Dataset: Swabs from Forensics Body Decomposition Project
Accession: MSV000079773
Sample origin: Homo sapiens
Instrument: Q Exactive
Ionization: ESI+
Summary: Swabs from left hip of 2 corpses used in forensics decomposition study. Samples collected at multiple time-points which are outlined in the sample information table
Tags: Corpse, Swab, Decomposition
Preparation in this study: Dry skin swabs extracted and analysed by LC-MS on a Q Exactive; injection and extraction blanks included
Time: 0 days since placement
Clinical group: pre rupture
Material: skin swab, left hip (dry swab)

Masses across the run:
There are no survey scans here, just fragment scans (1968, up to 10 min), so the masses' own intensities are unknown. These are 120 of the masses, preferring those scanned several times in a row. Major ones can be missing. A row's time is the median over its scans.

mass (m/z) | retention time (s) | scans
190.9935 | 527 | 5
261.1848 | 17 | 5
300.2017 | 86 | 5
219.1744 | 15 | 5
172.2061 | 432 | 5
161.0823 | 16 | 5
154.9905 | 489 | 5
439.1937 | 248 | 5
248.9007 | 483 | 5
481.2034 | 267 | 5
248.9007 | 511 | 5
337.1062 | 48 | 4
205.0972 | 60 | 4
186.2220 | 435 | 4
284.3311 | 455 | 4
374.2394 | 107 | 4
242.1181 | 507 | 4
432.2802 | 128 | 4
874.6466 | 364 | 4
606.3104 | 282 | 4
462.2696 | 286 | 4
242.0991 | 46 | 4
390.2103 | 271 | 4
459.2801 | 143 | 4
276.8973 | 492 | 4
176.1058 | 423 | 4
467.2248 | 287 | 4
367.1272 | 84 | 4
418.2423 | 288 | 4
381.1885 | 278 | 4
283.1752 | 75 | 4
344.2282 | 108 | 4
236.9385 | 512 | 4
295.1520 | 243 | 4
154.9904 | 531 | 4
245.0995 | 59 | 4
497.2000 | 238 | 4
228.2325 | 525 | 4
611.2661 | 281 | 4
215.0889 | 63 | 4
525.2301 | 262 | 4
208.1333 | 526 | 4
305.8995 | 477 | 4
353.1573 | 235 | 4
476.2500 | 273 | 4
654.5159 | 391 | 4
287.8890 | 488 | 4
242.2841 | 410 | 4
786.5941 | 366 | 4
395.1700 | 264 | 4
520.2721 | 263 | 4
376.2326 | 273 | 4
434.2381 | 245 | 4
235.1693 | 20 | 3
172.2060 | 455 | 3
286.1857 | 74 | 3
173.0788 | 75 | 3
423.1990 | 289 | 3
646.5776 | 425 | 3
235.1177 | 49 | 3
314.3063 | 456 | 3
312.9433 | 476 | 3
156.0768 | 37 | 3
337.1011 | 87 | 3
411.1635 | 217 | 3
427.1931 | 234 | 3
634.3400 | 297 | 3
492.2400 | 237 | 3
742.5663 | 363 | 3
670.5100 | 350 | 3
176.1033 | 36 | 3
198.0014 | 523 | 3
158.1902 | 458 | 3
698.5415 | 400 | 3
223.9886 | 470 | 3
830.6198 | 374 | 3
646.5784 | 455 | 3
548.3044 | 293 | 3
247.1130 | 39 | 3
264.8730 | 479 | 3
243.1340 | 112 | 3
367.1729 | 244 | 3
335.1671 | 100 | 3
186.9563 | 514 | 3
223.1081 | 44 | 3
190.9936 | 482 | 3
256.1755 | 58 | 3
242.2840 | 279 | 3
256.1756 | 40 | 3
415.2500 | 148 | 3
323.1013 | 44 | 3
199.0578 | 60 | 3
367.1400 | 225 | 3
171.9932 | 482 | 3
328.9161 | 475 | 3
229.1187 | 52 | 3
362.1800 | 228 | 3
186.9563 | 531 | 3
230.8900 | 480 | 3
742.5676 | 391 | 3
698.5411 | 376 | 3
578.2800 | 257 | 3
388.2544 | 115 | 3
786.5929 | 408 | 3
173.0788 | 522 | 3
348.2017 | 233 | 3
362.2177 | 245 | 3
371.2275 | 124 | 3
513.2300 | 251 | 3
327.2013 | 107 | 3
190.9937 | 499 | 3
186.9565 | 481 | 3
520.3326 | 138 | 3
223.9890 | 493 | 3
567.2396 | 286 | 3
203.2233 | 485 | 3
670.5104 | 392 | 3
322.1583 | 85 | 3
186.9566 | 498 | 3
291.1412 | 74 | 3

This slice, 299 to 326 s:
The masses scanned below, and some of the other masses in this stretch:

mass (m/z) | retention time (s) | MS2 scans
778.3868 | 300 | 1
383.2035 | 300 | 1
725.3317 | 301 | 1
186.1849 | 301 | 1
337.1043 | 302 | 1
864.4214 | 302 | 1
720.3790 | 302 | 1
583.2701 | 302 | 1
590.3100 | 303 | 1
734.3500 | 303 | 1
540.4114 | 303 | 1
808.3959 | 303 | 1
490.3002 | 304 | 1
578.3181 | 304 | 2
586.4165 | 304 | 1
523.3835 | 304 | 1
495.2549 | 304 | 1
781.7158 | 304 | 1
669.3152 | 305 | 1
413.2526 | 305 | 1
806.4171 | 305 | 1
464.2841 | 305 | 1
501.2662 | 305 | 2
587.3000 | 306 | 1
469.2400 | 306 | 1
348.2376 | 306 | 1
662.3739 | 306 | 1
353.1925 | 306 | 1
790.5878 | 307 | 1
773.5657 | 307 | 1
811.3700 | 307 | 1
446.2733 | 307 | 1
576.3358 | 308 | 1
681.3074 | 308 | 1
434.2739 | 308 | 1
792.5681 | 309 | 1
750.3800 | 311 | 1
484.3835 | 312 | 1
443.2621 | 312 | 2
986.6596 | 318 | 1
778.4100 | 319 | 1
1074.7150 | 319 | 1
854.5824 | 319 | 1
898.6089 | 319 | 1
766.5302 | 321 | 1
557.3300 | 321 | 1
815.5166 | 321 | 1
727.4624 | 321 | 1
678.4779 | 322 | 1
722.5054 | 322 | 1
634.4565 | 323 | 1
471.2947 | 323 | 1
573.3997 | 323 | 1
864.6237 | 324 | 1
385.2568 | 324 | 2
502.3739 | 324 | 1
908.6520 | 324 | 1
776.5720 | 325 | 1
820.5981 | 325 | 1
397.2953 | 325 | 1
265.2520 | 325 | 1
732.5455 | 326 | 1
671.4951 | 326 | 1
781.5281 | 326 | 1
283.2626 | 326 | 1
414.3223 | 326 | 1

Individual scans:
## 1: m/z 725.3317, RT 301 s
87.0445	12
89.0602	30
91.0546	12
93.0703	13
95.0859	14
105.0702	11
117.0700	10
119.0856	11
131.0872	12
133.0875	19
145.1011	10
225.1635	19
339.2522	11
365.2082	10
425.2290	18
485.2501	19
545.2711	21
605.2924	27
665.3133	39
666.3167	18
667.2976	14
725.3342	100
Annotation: Ion formula probably C43H49O10+. (p = 0.53).
Peak formulas, by exact mass: 87.0445 C4H7O2+; 91.0546 C7H7+; 93.0703 C7H9+; 95.0859 C7H11+; 105.0702 C8H9+; 117.0700 C9H9+; 119.0856 C9H11+; 145.1011 C11H13+; 225.1635 C17H21+; 339.2522 C20H35O4+; 425.2290 C33H29+; 485.2501 C35H33O2+; 545.2711 C37H37O4+; 605.2924 C39H41O6+; 665.3133 C41H45O8+ (loss of C2H4O2); 725.3342 C43H49O10+ (precursor)

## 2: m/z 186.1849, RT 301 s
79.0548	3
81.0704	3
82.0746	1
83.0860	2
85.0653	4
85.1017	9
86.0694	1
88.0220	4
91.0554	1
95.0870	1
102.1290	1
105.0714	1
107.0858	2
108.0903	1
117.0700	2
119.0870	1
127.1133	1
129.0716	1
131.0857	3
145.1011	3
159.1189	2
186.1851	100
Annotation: Composition C11H24NO+; not identified further. (p = 0.99).
Peak formulas, by exact mass: 79.0548 C6H7+; 81.0704 C6H9+; 83.0860 C6H11+; 85.0653 C5H9O+; 85.1017 C6H13+; 102.1290 C6H16N+ (loss of C5H8O); 186.1851 C11H24NO+ (precursor)

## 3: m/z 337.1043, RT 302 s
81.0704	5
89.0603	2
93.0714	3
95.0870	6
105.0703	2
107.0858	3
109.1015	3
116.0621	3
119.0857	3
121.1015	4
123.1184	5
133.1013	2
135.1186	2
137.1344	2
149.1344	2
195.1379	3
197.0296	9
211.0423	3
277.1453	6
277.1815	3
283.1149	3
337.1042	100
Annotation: Ion formula probably C18H18NaO5+. The call may need more than this one scan.

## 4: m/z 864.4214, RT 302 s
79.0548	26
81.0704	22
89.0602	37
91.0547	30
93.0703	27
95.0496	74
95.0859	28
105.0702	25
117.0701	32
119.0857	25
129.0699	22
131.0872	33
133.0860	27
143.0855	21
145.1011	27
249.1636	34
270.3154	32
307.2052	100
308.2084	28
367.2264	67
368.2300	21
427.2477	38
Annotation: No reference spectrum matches. No formula scored well. Fragments with one fitting formula: 145.1011 C11H13+, 143.0855 C11H11+, 129.0699 C10H9+, 119.0857 C9H11+, 117.0701 C9H9+, 105.0702 C8H9+, 95.0859 C7H11+, 93.0703 C7H9+, 91.0547 C7H7+, 89.0602 C4H9O2+, 81.0704 C6H9+, 79.0548 C6H7+. Commonly read as 91.0547 (benzyl or tropylium), 89.0602 (polyethylene glycol unit), though other structures fit.

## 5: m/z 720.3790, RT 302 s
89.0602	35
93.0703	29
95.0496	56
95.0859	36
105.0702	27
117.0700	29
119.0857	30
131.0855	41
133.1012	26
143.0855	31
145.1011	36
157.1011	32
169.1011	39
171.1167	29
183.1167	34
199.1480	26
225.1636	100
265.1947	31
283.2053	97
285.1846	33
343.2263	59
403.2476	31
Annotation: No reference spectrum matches. Ranked ion formulas (unconfirmed): C34H58NO15+, score 0.30. Fragments with one fitting formula: 171.1167 C13H15+, 169.1011 C13H13+, 157.1011 C12H13+, 145.1011 C11H13+, 143.0855 C11H11+, 131.0855 C10H11+, 119.0857 C9H11+, 117.0700 C9H9+, 105.0702 C8H9+, 95.0859 C7H11+, 93.0703 C7H9+, 89.0602 C4H9O2+. Commonly read as 89.0602 (polyethylene glycol unit), though other structures fit.

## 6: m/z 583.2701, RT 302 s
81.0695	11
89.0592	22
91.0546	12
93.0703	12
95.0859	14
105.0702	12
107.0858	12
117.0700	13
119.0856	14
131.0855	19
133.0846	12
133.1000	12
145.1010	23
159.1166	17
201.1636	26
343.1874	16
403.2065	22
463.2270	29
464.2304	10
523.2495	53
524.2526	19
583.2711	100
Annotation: Likely formula C27H44O12 ([M+Na]+, ion C27H44NaO12+). This ion alone may not settle the call. (p = 0.80).
Peak formulas, by exact mass: 81.0695 C6H9+; 89.0592 C4H9O2+; 91.0546 C7H7+; 93.0703 C7H9+; 95.0859 C7H11+; 105.0702 C8H9+; 107.0858 C8H11+; 117.0700 C9H9+; 119.0856 C9H11+; 131.0855 C10H11+; 145.1010 C11H13+; 159.1166 C12H15+; 201.1636 C15H21+; 343.1874 C19H28NaO4+; 523.2495 C25H40NaO10+ (loss of C2H4O2); 583.2711 C27H44NaO12+ (precursor)

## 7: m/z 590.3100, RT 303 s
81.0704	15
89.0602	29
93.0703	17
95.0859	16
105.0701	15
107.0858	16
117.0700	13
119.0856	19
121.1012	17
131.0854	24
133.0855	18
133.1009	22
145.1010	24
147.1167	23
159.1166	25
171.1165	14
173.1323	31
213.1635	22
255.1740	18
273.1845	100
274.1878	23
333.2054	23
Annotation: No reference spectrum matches. Ranked ion formulas (unconfirmed): C35H44NO7+, score 0.12. Fragments with one fitting formula: 173.1323 C13H17+, 159.1166 C12H15+, 147.1167 C11H15+, 145.1010 C11H13+, 131.0854 C10H11+, 121.1012 C9H13+, 119.0856 C9H11+, 117.0700 C9H9+, 107.0858 C8H11+, 105.0701 C8H9+, 95.0859 C7H11+, 93.0703 C7H9+, 89.0602 C4H9O2+, 81.0704 C6H9+. Commonly read as 89.0602 (polyethylene glycol unit), though other structures fit.

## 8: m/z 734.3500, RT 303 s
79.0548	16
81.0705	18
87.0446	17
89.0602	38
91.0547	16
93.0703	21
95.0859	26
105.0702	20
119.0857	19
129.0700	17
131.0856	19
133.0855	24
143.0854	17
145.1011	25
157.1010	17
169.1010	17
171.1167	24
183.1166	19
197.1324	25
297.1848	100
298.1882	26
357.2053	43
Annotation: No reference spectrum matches. No formula scored well. Fragments with one fitting formula: 171.1167 C13H15+, 169.1010 C13H13+, 157.1010 C12H13+, 145.1011 C11H13+, 143.0854 C11H11+, 131.0856 C10H11+, 129.0700 C10H9+, 119.0857 C9H11+, 105.0702 C8H9+, 95.0859 C7H11+, 93.0703 C7H9+, 91.0547 C7H7+, 89.0602 C4H9O2+, 87.0446 C4H7O2+, 81.0705 C6H9+, 79.0548 C6H7+. Commonly read as 91.0547 (benzyl or tropylium), 89.0602 (polyethylene glycol unit), though other structures fit.

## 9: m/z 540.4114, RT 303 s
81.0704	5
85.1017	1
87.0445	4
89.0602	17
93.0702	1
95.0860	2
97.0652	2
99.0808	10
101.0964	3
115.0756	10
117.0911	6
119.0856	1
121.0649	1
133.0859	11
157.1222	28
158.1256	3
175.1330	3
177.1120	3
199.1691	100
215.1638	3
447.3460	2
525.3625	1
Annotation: Ion formula probably C27H58NO9+. The call may need more than this one scan. (p = 0.55).
Peak formulas, by exact mass: 81.0704 C6H9+; 87.0445 C4H7O2+; 89.0602 C4H9O2+; 99.0808 C6H11O+; 115.0756 C6H11O2+; 117.0911 C6H13O2+; 157.1222 C9H17O2+; 199.1691 C12H23O2+
Structure candidates for C27H54O9 [M+NH4]+, most likely first: CCCCCCCCCCCCCOCCOCCOCCOCCOCCOCCOCC(=O)O 0.15; something else 0.85

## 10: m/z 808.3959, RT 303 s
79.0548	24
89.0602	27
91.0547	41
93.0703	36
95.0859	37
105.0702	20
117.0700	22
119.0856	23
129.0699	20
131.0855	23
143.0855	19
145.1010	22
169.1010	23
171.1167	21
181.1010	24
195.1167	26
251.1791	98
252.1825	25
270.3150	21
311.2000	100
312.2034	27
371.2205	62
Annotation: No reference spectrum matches. No formula scored well. Fragments with one fitting formula: 171.1167 C13H15+, 169.1010 C13H13+, 145.1010 C11H13+, 143.0855 C11H11+, 131.0855 C10H11+, 129.0699 C10H9+, 119.0856 C9H11+, 117.0700 C9H9+, 105.0702 C8H9+, 95.0859 C7H11+, 93.0703 C7H9+, 91.0547 C7H7+, 89.0602 C4H9O2+, 79.0548 C6H7+. Commonly read as 91.0547 (benzyl or tropylium), 89.0602 (polyethylene glycol unit), though other structures fit.

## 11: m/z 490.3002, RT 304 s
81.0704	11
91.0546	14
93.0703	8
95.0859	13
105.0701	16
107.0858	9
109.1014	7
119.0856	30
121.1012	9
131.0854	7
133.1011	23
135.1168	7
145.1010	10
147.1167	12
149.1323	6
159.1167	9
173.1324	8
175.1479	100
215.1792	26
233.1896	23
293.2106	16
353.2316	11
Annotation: Likely formula C24H40O9 ([M+NH4]+, ion C24H44NO9+). (p = 0.95).
Peak formulas, by exact mass: 81.0704 C6H9+; 91.0546 C7H7+; 93.0703 C7H9+; 95.0859 C7H11+; 105.0701 C8H9+; 107.0858 C8H11+; 109.1014 C8H13+; 119.0856 C9H11+; 121.1012 C9H13+; 131.0854 C10H11+; 135.1168 C10H15+; 145.1010 C11H13+; 147.1167 C11H15+; 149.1323 C11H17+; 159.1167 C12H15+; 173.1324 C13H17+; 175.1479 C13H19+; 215.1792 C16H23+; 233.1896 C16H25O+; 293.2106 C18H29O3+; 353.2316 C20H33O5+

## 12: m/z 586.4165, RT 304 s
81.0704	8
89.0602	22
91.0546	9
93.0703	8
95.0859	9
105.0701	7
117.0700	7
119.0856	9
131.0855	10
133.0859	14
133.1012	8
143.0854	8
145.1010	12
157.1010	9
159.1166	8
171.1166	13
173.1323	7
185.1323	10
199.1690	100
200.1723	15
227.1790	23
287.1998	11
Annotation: Likely CCCCCCCCCC(=O)OCCOCCOCCOCCOCCOCCOCCOCCOCCO (C28H56O11, [M+NH4]+). (p = 0.71).
Peak formulas, by exact mass: 81.0704 C6H9+; 89.0602 C4H9O2+ (*CCOCCO); 91.0546 C7H7+; 93.0703 C7H9+; 95.0859 C7H11+; 105.0701 C8H9+; 117.0700 C9H9+; 119.0856 C9H11+; 131.0855 C10H11+; 143.0854 C11H11+; 145.1010 C11H13+; 157.1010 C12H13+; 159.1166 C12H15+; 171.1166 C13H15+; 173.1323 C13H17+; 185.1323 C14H17+; 199.1690 C12H23O2+ (*CCOC(=O)CCCCCCCCC); 227.1790 C17H23+; 287.1998 C19H27O2+
Structure candidates for C28H56O11 [M+NH4]+, most likely first: CCCCCCCCCC(=O)OCCOCCOCCOCCOCCOCCOCCOCCOCCO 0.71; something else 0.29

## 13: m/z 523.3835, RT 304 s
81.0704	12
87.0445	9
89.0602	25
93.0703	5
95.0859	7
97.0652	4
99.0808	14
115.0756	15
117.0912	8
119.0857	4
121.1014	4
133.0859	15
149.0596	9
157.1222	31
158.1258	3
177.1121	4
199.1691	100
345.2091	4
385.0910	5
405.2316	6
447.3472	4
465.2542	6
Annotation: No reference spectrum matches. Ranked ion formulas (unconfirmed): C27H55O9+, score 0.90. If right, neutral C27H54O9, [M+H]+. Under C27H55O9+: assigned product ions: 199.1691 C12H23O2+, 157.1222 C9H17O2+, 149.0596 C9H9O2+, 117.0912 C6H13O2+, 115.0756 C6H11O2+, 99.0808 C6H11O+, 95.0859 C7H11+, 93.0703 C7H9+, 89.0602 C4H9O2+, 87.0445 C4H7O2+, 81.0704 C6H9+.

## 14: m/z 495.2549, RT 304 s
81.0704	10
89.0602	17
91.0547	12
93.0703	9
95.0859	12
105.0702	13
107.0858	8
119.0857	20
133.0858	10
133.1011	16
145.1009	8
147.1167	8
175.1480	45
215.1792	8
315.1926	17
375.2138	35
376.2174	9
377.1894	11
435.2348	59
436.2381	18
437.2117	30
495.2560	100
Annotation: Comes out with scan 11, and together they fit one molecule, C24H40O9, as [M+NH4]+ there and [M+Na]+ here. The ion is then C24H40NaO9+.
Peak formulas, by exact mass: 81.0704 C6H9+; 89.0602 C4H9O2+; 91.0547 C7H7+; 93.0703 C7H9+; 95.0859 C7H11+; 105.0702 C8H9+; 107.0858 C8H11+; 119.0857 C9H11+; 145.1009 C11H13+; 147.1167 C11H15+; 175.1480 C13H19+; 215.1792 C16H23+; 315.1926 C18H28NaO3+; 375.2138 C20H32NaO5+; 435.2348 C22H36NaO7+ (loss of C2H4O2); 495.2560 C24H40NaO9+ (precursor)

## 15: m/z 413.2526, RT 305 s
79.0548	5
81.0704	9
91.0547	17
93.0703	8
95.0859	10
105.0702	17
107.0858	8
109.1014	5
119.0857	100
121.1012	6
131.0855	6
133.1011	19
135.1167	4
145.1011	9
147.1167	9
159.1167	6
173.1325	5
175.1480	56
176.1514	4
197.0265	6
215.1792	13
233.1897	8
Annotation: Likely formula C22H36O7 ([M+H]+, ion C22H37O7+). (p = 0.82).
Peak formulas, by exact mass: 79.0548 C6H7+; 81.0704 C6H9+; 91.0547 C7H7+; 93.0703 C7H9+; 95.0859 C7H11+; 105.0702 C8H9+; 107.0858 C8H11+; 109.1014 C8H13+; 119.0857 C9H11+; 121.1012 C9H13+; 131.0855 C10H11+; 135.1167 C10H15+; 145.1011 C11H13+; 147.1167 C11H15+; 159.1167 C12H15+; 173.1325 C13H17+; 175.1480 C13H19+; 215.1792 C16H23+; 233.1897 C16H25O+

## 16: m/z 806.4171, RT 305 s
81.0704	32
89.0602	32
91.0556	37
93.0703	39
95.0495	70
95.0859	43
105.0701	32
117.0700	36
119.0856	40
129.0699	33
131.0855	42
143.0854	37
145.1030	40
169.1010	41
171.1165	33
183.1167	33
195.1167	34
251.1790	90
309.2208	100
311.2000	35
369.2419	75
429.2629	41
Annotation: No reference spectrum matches. No formula scored well. Fragments with one fitting formula: 171.1165 C13H15+, 169.1010 C13H13+, 143.0854 C11H11+, 131.0855 C10H11+, 129.0699 C10H9+, 119.0856 C9H11+, 117.0700 C9H9+, 105.0701 C8H9+, 95.0859 C7H11+, 93.0703 C7H9+, 89.0602 C4H9O2+, 81.0704 C6H9+. Commonly read as 89.0602 (polyethylene glycol unit), though other structures fit.

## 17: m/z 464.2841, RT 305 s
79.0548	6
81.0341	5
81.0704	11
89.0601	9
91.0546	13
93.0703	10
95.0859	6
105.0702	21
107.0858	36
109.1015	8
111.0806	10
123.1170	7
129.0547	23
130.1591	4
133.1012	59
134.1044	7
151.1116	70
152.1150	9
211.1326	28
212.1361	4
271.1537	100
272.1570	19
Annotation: Likely formula C22H38O9 ([M+NH4]+, ion C22H42NO9+). (p = 0.82).
Peak formulas, by exact mass: 79.0548 C6H7+; 81.0341 C5H5O+; 81.0704 C6H9+; 89.0601 C4H9O2+; 91.0546 C7H7+; 93.0703 C7H9+; 95.0859 C7H11+; 105.0702 C8H9+; 107.0858 C8H11+; 109.1015 C8H13+; 111.0806 C7H11O+; 123.1170 C9H15+; 129.0547 C6H9O3+; 151.1116 C10H15O+; 211.1326 C12H19O3+; 271.1537 C14H23O5+

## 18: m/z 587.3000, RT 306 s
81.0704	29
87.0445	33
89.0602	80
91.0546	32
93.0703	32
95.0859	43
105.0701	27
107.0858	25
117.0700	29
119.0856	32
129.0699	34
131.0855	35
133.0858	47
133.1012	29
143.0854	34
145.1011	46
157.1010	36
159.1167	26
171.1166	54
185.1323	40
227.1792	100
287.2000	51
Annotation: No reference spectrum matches. Ranked ion formulas (unconfirmed): C29H48O10P+, score 0.17. Fragments with one fitting formula: 171.1166 C13H15+, 159.1167 C12H15+, 157.1010 C12H13+, 145.1011 C11H13+, 143.0854 C11H11+, 131.0855 C10H11+, 129.0699 C10H9+, 119.0856 C9H11+, 117.0700 C9H9+, 107.0858 C8H11+, 105.0701 C8H9+, 95.0859 C7H11+, 93.0703 C7H9+, 91.0546 C7H7+, 89.0602 C4H9O2+, 87.0445 C4H7O2+, 81.0704 C6H9+. Commonly read as 91.0546 (benzyl or tropylium), 89.0602 (polyethylene glycol unit), though other structures fit.

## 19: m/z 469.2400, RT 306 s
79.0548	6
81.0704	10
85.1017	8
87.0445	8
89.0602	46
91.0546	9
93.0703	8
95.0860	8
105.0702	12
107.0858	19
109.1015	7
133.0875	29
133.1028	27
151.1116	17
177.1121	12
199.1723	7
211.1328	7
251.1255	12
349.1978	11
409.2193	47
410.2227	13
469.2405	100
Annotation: Comes out with scan 17, and together they fit one molecule, C22H38O9, as [M+NH4]+ there and [M+Na]+ here. That would make the ion C22H38NaO9+.
Peak formulas, by exact mass: 79.0548 C6H7+; 81.0704 C6H9+; 85.1017 C6H13+; 87.0445 C4H7O2+; 89.0602 C4H9O2+; 91.0546 C7H7+; 93.0703 C7H9+; 95.0860 C7H11+; 105.0702 C8H9+; 107.0858 C8H11+; 109.1015 C8H13+; 151.1116 C10H15O+; 211.1328 C12H19O3+; 251.1255 C12H20NaO4+; 349.1978 C18H30NaO5+; 409.2193 C20H34NaO7+ (loss of C2H4O2); 469.2405 C22H38NaO9+ (precursor)

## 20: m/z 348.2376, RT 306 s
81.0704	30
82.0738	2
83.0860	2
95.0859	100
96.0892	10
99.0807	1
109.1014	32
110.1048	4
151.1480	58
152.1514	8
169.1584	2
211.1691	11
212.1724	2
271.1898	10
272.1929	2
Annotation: Likely formula C17H30O6 ([M+NH4]+, ion C17H34NO6+). (p = 0.99).
Peak formulas, by exact mass: 81.0704 C6H9+; 95.0859 C7H11+; 109.1014 C8H13+; 151.1480 C11H19+; 211.1691 C13H23O2+; 271.1898 C15H27O4+ (loss of C2H7NO2)
Structure candidates for C17H30O6 [M+NH4]+, most likely first: (3,7-diacetyloxy-2,8-dimethylnonan-5-yl) acetate, CC(=O)OC(CC(OC(C)=O)C(C)C)CC(OC(C)=O)C(C)C 0.11; 2,2-bis(acetyloxymethyl)nonyl acetate, CCCCCCCC(COC(C)=O)(COC(C)=O)COC(C)=O 0.04; something else 0.85

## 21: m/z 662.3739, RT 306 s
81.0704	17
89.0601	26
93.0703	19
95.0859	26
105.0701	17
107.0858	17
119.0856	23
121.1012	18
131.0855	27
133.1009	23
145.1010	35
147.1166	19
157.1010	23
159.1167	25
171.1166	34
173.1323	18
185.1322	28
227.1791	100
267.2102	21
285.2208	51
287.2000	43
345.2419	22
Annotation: Likely formula C32H52O13 ([M+NH4]+, ion C32H56NO13+). (p = 0.90).
Peak formulas, by exact mass: 81.0704 C6H9+; 89.0601 C4H9O2+; 93.0703 C7H9+; 95.0859 C7H11+; 105.0701 C8H9+; 107.0858 C8H11+; 119.0856 C9H11+; 121.1012 C9H13+; 131.0855 C10H11+; 145.1010 C11H13+; 147.1166 C11H15+; 157.1010 C12H13+; 159.1167 C12H15+; 171.1166 C13H15+; 173.1323 C13H17+; 185.1322 C14H17+; 227.1791 C17H23+; 267.2102 C20H27+; 285.2208 C20H29O+; 287.2000 C19H27O2+; 345.2419 C22H33O3+

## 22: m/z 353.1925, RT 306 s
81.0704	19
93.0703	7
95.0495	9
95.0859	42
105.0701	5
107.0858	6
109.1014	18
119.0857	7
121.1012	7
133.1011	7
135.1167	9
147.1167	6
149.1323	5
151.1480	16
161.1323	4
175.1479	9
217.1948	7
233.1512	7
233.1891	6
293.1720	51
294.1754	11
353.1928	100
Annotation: Elutes with scan 20, and the two masses fit one molecule, C17H30O6, as [M+NH4]+ there and [M+Na]+ here. The ion is then C17H30NaO6+.
Peak formulas, by exact mass: 81.0704 C6H9+; 93.0703 C7H9+; 95.0495 C6H7O+; 95.0859 C7H11+; 105.0701 C8H9+; 107.0858 C8H11+; 109.1014 C8H13+; 119.0857 C9H11+; 121.1012 C9H13+; 135.1167 C10H15+; 147.1167 C11H15+; 149.1323 C11H17+; 151.1480 C11H19+; 161.1323 C12H17+; 175.1479 C13H19+; 217.1948 C16H25+; 233.1512 C13H22NaO2+; 293.1720 C15H26NaO4+ (loss of C2H4O2); 353.1928 C17H30NaO6+ (precursor)

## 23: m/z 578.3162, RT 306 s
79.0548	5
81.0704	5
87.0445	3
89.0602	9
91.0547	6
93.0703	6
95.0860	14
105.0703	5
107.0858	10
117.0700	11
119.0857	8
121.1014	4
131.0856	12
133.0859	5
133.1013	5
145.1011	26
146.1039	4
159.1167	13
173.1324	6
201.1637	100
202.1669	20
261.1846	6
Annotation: Comes out with scan 6, and the two masses fit one molecule, C27H44O12, as [M+Na]+ there and [M+NH4]+ here. The ion is then C27H48NO12+.
Peak formulas, by exact mass: 79.0548 C6H7+; 81.0704 C6H9+; 89.0602 C4H9O2+; 91.0547 C7H7+; 93.0703 C7H9+; 95.0860 C7H11+; 105.0703 C8H9+; 107.0858 C8H11+; 117.0700 C9H9+; 119.0857 C9H11+; 121.1014 C9H13+; 131.0856 C10H11+; 145.1011 C11H13+; 159.1167 C12H15+; 173.1324 C13H17+; 201.1637 C15H21+; 261.1846 C17H25O2+

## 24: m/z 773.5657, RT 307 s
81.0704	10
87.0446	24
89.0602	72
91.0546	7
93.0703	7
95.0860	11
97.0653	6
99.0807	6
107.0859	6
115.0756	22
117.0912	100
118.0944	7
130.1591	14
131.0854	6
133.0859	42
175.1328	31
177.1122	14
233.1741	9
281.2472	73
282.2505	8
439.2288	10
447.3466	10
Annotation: Tentatively CC(O)COC(C)COC(C)COC(C)COC(C)COC(C)COC(C)COC(C)COC(C)COC(C)COC(C)COC(C)COC(C)CO (C39H80O14, [M+H]+). (p = 0.53). Likely class: Organooxygen compounds. This scan alone may not settle the call.
Peak formulas, by exact mass: 81.0704 C6H9+; 87.0446 C4H7O2+; 89.0602 C4H9O2+; 91.0546 C7H7+; 93.0703 C7H9+; 95.0860 C7H11+; 97.0653 C6H9O+; 99.0807 C6H11O+; 107.0859 C8H11+; 115.0756 C6H11O2+; 117.0912 C6H13O2+; 131.0854 C10H11+; 175.1328 C9H19O3+; 233.1741 C12H25O4+; 281.2472 C18H33O2+
Structure candidates for C39H80O14 [M+H]+, most likely first: CC(O)COC(C)COC(C)COC(C)COC(C)COC(C)COC(C)COC(C)COC(C)COC(C)COC(C)COC(C)COC(C)CO 0.53; something else 0.47

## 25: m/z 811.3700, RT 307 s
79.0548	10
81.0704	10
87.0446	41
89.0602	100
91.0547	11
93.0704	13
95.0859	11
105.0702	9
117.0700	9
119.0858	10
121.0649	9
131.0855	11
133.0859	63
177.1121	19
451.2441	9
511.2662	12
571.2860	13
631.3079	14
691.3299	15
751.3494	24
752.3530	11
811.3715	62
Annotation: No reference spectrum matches. No formula scored well. Neutral losses: C2H4O2 to 751.3494, C6H12O6 to 631.3079. Fragments with one fitting formula: 131.0855 C10H11+, 119.0858 C9H11+, 117.0700 C9H9+, 105.0702 C8H9+, 95.0859 C7H11+, 93.0704 C7H9+, 91.0547 C7H7+, 89.0602 C4H9O2+, 87.0446 C4H7O2+, 81.0704 C6H9+, 79.0548 C6H7+. Commonly read as 89.0602 (polyethylene glycol unit), though other structures fit.

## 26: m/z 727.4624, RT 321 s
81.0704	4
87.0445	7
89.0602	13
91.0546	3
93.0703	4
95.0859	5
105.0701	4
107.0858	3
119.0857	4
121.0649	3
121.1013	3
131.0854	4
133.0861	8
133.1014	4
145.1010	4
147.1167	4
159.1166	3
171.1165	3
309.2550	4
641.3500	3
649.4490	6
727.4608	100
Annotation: Tentatively CCCCCCCCCc1ccc(OCCOCCOCCOCCOCCOCCOCCOCCOCCOCCOCCO)cc1 or a related isomer (C37H68O12, [M+Na]+). This ion alone may not settle the call. (p = 0.51).
Peak formulas, by exact mass: 81.0704 C6H9+; 87.0445 C4H7O2+; 89.0602 C4H9O2+; 91.0546 C7H7+; 93.0703 C7H9+; 95.0859 C7H11+; 105.0701 C8H9+; 107.0858 C8H11+; 119.0857 C9H11+; 121.0649 C8H9O+; 121.1013 C9H13+; 131.0854 C10H11+; 145.1010 C11H13+; 147.1167 C11H15+; 159.1166 C12H15+; 171.1165 C13H15+; 641.3500 C31H54NaO12+ (loss of C6H14); 727.4608 C37H68NaO12+ (precursor)

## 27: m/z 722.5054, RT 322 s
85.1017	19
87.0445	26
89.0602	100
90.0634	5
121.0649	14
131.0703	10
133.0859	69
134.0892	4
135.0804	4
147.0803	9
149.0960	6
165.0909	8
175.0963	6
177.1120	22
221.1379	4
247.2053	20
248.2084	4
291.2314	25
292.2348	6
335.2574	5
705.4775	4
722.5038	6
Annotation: Appears at about the same time as scan 26, and together they fit one molecule, C37H68O12, as [M+Na]+ there and [M+NH4]+ here. Tentatively CCCCCCCCCc1ccc(OCCOCCOCCOCCOCCOCCOCCOCCOCCOCCOCCO)cc1 or a related isomer (C37H68O12, [M+NH4]+). (p = 0.52). Likely class: Phenol ethers.
Peak formulas, by exact mass: 85.1017 C6H13+; 87.0445 C4H7O2+; 89.0602 C4H9O2+; 121.0649 C8H9O+; 131.0703 C6H11O3+; 135.0804 C9H11O+; 147.0803 C10H11O+; 149.0960 C10H13O+; 165.0909 C10H13O2+; 175.0963 C8H15O4+; 221.1379 C10H21O5+; 247.2053 C17H27O+; 291.2314 C19H31O2+; 335.2574 C21H35O3+; 705.4775 C37H69O12+ (loss of NH3); 722.5038 C37H72NO12+ (precursor)
Structure candidates for C37H68O12 [M+NH4]+, most likely first: CCCCCCCCCc1ccc(OCCOCCOCCOCCOCCOCCOCCOCCOCCOCCOCCO)cc1 0.34; CCCCCCC(C)(C)c1ccc(OCCOCCOCCOCCOCCOCCOCCOCCOCCOCCOCCO)cc1 0.09; CCC(C)CCC(CC)c1ccc(OCCOCCOCCOCCOCCOCCOCCOCCOCCOCCOCCO)cc1 0.04; something else 0.53

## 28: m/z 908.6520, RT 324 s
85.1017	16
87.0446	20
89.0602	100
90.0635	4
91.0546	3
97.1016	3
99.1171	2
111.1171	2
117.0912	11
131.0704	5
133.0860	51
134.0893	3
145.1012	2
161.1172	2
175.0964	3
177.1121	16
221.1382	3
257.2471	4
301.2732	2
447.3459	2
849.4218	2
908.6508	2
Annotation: Tentatively CCCCCCCCCCCCOCCOCCOCCOCCOCCOCCOCCOCCOCCOCCOCCOCCOCCOCCOCCOCCO or a related isomer (C44H90O17, [M+NH4]+). (p = 0.51).
Peak formulas, by exact mass: 85.1017 C6H13+; 87.0446 C4H7O2+; 89.0602 C4H9O2+; 117.0912 C6H13O2+; 131.0704 C6H11O3+; 257.2471 C16H33O2+; 908.6508 C44H94NO17+ (precursor)
Structure candidates for C44H90O17 [M+NH4]+, most likely first: CCCCCCCCCCCCOCCOCCOCCOCCOCCOCCOCCOCCOCCOCCOCCOCCOCCOCCOCCOCCO 0.25; something else 0.75

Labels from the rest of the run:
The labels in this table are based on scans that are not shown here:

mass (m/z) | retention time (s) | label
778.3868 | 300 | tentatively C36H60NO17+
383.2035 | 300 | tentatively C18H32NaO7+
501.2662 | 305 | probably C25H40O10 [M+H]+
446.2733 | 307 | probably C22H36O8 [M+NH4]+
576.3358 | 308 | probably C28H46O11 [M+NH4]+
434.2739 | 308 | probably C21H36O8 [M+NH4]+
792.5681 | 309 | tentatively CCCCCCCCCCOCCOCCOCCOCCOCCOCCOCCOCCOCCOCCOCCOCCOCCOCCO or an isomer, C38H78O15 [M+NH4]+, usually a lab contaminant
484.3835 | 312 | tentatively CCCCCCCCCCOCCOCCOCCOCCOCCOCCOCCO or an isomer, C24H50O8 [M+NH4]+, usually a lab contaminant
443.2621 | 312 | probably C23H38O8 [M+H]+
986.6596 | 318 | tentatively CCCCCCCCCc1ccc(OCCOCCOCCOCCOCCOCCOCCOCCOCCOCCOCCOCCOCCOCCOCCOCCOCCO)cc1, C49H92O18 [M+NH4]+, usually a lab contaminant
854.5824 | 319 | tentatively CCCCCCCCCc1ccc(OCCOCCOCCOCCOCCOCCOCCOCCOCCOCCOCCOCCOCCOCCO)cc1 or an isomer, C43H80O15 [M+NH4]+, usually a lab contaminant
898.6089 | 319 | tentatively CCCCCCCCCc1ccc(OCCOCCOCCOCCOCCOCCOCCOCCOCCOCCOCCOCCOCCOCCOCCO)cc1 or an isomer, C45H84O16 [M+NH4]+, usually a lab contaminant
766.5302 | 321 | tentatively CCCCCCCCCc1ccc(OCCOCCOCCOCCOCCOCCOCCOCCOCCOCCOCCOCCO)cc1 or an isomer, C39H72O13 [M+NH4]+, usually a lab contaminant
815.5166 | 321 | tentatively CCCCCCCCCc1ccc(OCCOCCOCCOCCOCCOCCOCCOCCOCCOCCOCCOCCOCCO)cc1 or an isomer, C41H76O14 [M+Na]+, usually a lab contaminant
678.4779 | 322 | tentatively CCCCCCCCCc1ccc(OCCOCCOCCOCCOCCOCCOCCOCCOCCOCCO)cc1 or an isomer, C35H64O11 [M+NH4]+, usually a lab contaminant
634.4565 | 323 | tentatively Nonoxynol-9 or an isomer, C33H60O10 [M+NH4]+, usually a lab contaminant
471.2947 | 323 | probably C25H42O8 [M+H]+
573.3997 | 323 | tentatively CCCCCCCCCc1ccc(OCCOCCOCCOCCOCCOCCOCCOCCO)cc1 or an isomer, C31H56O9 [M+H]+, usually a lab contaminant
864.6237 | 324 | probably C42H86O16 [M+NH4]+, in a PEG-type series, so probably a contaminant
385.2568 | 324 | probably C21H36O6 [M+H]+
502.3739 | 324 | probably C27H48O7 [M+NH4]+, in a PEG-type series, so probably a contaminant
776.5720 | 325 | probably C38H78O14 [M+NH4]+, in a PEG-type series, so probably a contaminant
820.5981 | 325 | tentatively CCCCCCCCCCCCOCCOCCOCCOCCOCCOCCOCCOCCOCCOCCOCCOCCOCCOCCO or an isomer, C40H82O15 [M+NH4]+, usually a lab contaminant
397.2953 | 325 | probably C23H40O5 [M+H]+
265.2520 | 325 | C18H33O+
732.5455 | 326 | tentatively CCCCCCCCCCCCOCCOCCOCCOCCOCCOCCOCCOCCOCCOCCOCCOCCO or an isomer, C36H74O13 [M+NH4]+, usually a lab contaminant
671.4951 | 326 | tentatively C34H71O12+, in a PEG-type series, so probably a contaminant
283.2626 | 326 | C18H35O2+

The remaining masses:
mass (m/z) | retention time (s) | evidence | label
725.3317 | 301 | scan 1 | tentatively C43H49O10+
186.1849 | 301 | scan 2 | C11H24NO+
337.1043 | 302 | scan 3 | tentatively C18H18NaO5+
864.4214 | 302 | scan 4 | unlabelled
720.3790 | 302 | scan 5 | unlabelled
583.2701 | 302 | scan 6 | probably C27H44O12 [M+Na]+
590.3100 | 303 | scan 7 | unlabelled
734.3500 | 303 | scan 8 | unlabelled
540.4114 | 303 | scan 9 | tentatively C27H58NO9+
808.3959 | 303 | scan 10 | unlabelled
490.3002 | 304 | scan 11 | probably C24H40O9 [M+NH4]+
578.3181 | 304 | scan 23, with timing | probably [M+NH4]+ of the molecule that gives 583.2701 (C27H44O12)
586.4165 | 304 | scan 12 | likely CCCCCCCCCC(=O)OCCOCCOCCOCCOCCOCCOCCOCCOCCO, C28H56O11 [M+NH4]+, usually a lab contaminant
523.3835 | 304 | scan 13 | unlabelled
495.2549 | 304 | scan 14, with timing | probably [M+Na]+ of the molecule that gives 490.3002 (C24H40O9)
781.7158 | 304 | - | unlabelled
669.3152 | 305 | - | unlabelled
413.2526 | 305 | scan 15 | probably C22H36O7 [M+H]+
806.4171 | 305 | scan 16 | unlabelled
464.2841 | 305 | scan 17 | probably C22H38O9 [M+NH4]+
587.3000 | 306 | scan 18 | unlabelled
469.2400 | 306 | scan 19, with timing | probably [M+Na]+ of the molecule that gives 464.2841 (C22H38O9)
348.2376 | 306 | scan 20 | probably C17H30O6 [M+NH4]+
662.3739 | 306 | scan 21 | probably C32H52O13 [M+NH4]+
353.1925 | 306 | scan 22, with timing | probably [M+Na]+ of the molecule that gives 348.2376 (C17H30O6)
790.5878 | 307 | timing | probably [M+NH4]+ of the molecule that gives 773.5657 (C39H80O14), usually a lab contaminant
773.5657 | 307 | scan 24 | tentatively CC(O)COC(C)COC(C)COC(C)COC(C)COC(C)COC(C)COC(C)COC(C)COC(C)COC(C)COC(C)COC(C)CO, C39H80O14 [M+H]+, usually a lab contaminant
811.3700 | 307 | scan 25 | unlabelled
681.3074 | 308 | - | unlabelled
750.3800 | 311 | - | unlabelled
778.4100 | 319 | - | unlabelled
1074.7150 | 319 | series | likely a PEG-type polymer or detergent, in a series 44.026 Da apart in neutral mass
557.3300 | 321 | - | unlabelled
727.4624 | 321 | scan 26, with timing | probably [M+Na]+ of the molecule that gives 722.5054 (C37H68O12), usually a lab contaminant
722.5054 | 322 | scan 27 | tentatively CCCCCCCCCc1ccc(OCCOCCOCCOCCOCCOCCOCCOCCOCCOCCOCCO)cc1 or an isomer, C37H68O12 [M+NH4]+, usually a lab contaminant
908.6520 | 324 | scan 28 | tentatively CCCCCCCCCCCCOCCOCCOCCOCCOCCOCCOCCOCCOCCOCCOCCOCCOCCOCCOCCOCCO or an isomer, C44H90O17 [M+NH4]+, usually a lab contaminant
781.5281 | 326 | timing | probably [M+Na]+ of the molecule that gives 776.5720 (C38H78O14), in a PEG-type series, so probably a contaminant
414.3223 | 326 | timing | probably [M+NH4]+ of the molecule that gives 397.2953 (C23H40O5)

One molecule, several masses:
- At 302 s, 2 masses probably come from one molecule, C27H44O12: 583.2701 [M+Na]+ and 578.3181 [M+NH4]+.
- At 304 s, 2 masses probably come from one molecule, C24H40O9: 490.3002 [M+NH4]+ and 495.2549 [M+Na]+.
- At 305 s, 2 masses probably come from one molecule, C22H38O9: 464.2841 [M+NH4]+ and 469.2400 [M+Na]+.
- At 306 s, 2 masses probably come from one molecule, C17H30O6: 348.2376 [M+NH4]+ and 353.1925 [M+Na]+.
- At 307 s, 2 masses probably come from one molecule, tentatively CC(O)COC(C)COC(C)COC(C)COC(C)COC(C)COC(C)COC(C)COC(C)COC(C)COC(C)COC(C)COC(C)CO (C39H80O14), usually a lab contaminant: 773.5657 [M+H]+ and 790.5878 [M+NH4]+.
- At 322 s, 2 masses probably come from one molecule, tentatively CCCCCCCCCc1ccc(OCCOCCOCCOCCOCCOCCOCCOCCOCCOCCOCCO)cc1 or an isomer (C37H68O12), usually a lab contaminant: 722.5054 [M+NH4]+ and 727.4624 [M+Na]+.
- At 325 s, 2 masses probably come from one molecule, C38H78O14, in a PEG-type series, so probably a contaminant: 776.5720 [M+NH4]+ and 781.5281 [M+Na]+.
- At 325 s, 2 masses probably come from one molecule, C23H40O5: 397.2953 [M+H]+ and 414.3223 [M+NH4]+.